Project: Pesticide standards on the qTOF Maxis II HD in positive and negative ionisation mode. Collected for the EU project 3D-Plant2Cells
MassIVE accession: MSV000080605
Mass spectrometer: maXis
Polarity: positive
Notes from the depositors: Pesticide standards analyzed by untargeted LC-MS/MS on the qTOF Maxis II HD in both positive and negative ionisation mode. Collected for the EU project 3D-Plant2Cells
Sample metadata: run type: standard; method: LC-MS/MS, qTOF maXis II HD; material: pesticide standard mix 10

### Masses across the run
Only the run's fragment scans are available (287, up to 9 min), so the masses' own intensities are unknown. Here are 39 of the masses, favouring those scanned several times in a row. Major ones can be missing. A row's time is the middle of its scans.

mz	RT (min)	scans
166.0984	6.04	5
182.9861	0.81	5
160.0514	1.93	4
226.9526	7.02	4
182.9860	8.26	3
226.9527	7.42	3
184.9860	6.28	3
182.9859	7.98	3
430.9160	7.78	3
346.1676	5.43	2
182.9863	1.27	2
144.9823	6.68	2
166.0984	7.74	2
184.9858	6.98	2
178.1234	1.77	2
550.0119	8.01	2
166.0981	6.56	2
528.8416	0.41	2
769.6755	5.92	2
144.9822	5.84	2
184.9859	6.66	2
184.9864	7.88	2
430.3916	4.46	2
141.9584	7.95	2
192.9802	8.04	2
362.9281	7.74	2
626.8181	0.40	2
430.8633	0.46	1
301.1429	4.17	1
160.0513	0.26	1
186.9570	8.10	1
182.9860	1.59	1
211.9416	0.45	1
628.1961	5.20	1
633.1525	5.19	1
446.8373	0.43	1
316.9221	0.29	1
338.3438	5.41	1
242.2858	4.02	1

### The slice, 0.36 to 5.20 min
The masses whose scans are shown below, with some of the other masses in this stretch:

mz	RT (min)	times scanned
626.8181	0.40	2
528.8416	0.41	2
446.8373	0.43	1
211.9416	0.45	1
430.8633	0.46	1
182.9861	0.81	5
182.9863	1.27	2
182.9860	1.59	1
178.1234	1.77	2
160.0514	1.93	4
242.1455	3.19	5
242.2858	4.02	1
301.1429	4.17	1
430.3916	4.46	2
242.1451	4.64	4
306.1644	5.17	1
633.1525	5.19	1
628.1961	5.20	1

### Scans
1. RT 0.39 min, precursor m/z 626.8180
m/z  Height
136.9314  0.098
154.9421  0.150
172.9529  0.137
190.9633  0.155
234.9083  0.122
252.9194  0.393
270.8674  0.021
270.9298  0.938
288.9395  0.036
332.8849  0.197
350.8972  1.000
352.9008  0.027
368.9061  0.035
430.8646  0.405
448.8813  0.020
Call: Likely inorganic or metal-containing ion.

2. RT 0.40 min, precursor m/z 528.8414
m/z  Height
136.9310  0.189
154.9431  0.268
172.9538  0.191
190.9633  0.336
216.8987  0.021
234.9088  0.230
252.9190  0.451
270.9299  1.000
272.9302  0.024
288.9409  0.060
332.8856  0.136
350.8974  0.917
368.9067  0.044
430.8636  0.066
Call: Likely inorganic or metal-containing ion.

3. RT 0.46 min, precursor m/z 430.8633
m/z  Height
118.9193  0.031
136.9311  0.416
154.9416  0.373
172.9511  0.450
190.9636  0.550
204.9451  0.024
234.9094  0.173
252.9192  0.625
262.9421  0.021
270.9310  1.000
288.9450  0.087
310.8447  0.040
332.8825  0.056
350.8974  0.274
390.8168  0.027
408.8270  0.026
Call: Likely inorganic or metal-containing ion.

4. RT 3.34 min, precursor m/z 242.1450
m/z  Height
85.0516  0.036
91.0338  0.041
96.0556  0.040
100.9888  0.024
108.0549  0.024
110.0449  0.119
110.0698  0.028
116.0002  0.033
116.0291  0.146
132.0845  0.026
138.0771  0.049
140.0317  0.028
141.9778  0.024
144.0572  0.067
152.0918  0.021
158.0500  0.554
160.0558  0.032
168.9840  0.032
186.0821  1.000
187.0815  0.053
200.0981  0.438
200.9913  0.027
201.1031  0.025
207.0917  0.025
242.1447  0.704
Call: [M+H]+ of C10H19N5S; best candidate, uncertain: Terbutryn, CCNc1nc(NC(C)(C)C)nc(SC)n1.
Candidates for C10H19N5S [M+H]+, with the chance of each:
  Terbutryn, CCNc1nc(NC(C)(C)C)nc(SC)n1 (0.68)
  Prometryn, CSc1nc(NC(C)C)nc(NC(C)C)n1 (0.19)
  not listed (0.13)
Peak formulas, by exact mass:
  242.1447 C10H20N5S+ (precursor)
  200.0981 C7H14N5S+ (C3H6 lost)
  186.0821 C6H12N5S+ (C4H8 lost)
  138.0771 C5H8N5+

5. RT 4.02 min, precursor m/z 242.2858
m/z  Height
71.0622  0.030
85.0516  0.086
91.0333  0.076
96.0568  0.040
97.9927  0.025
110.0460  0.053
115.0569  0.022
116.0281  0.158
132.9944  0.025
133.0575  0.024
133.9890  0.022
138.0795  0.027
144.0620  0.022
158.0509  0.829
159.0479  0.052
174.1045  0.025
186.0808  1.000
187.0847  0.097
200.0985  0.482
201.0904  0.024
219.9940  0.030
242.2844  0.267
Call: Composition C16H36N+; not identified further. Some main peaks are unassigned, so the spectrum may be mixed.

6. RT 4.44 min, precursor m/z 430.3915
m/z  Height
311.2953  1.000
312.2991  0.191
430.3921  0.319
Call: Tentatively bis(2-hydroxyethyl)-methyl-(2-octadecanoyloxyethyl)azanium, CCCCCCCCCCCCCCCCCC(=O)OCC[N+](C)(CCO)CCO or a related isomer (C25H52NO4, [M]+).
Peak formulas, by exact mass:
  430.3921 C25H52NO4+ (precursor)
  311.2953 C20H39O2+

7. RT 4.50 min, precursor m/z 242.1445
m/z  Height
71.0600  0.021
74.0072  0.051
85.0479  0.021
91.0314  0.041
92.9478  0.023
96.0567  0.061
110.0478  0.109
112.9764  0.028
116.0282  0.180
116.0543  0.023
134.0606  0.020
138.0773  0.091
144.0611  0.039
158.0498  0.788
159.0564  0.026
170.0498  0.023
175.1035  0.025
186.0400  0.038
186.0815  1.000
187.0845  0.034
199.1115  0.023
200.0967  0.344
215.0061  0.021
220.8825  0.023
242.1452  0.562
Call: [M+H]+ of C10H19N5S; best candidate, uncertain: Terbutryn, CCNc1nc(NC(C)(C)C)nc(SC)n1.
Candidates for C10H19N5S [M+H]+, with the chance of each:
  Terbutryn, CCNc1nc(NC(C)(C)C)nc(SC)n1 (0.69)
  Prometryn, CSc1nc(NC(C)C)nc(NC(C)C)n1 (0.19)
  not listed (0.12)
Peak formulas, by exact mass:
  242.1452 C10H20N5S+ (precursor)
  200.0967 C7H14N5S+ (C3H6 lost)
  186.0815 C6H12N5S+ (C4H8 lost)
  138.0773 C5H8N5+
  116.0282 C3H6N3S+
  96.0567 C4H6N3+

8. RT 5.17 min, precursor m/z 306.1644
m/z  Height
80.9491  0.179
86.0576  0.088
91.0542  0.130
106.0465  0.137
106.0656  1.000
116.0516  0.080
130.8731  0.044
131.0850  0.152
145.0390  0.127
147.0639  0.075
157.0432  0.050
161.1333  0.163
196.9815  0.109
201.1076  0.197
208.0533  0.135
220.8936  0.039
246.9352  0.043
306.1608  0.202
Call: Candidate ion formulas, none certain: C16H21FN3O2+, score 0.84. The first would be C16H20FN3O2 as [M+H]+. Under C16H21FN3O2+: fragment formulas: 208.0533 C9H7FN3O2+, 201.1076 C14H14F+, 131.0850 C10H11+, 116.0516 C5H7FNO+, 91.0542 C7H7+. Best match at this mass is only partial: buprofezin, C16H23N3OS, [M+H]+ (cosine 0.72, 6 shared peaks).

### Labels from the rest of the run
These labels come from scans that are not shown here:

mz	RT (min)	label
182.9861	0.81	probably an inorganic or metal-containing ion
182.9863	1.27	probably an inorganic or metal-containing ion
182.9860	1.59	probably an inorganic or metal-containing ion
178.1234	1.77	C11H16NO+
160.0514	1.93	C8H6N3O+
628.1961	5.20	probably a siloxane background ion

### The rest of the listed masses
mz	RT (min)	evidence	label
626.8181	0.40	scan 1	probably an inorganic or metal-containing ion
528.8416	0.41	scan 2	probably an inorganic or metal-containing ion
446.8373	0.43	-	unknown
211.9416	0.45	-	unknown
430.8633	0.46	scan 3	probably an inorganic or metal-containing ion
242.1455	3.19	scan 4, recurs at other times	tentatively Terbutryn, C10H19N5S [M+H]+ (perhaps background, or a peak's tail)
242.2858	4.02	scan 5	probably C16H36N+ (the spectrum may be mixed)
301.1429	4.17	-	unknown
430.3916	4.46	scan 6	tentatively bis(2-hydroxyethyl)-methyl-(2-octadecanoyloxyethyl)azanium or an isomer, C25H52NO4 [M]+, usually a lab contaminant
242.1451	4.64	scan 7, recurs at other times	tentatively Terbutryn, C10H19N5S [M+H]+ (perhaps background, or a peak's tail)
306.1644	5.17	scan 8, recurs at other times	unknown (perhaps background, or a peak's tail)
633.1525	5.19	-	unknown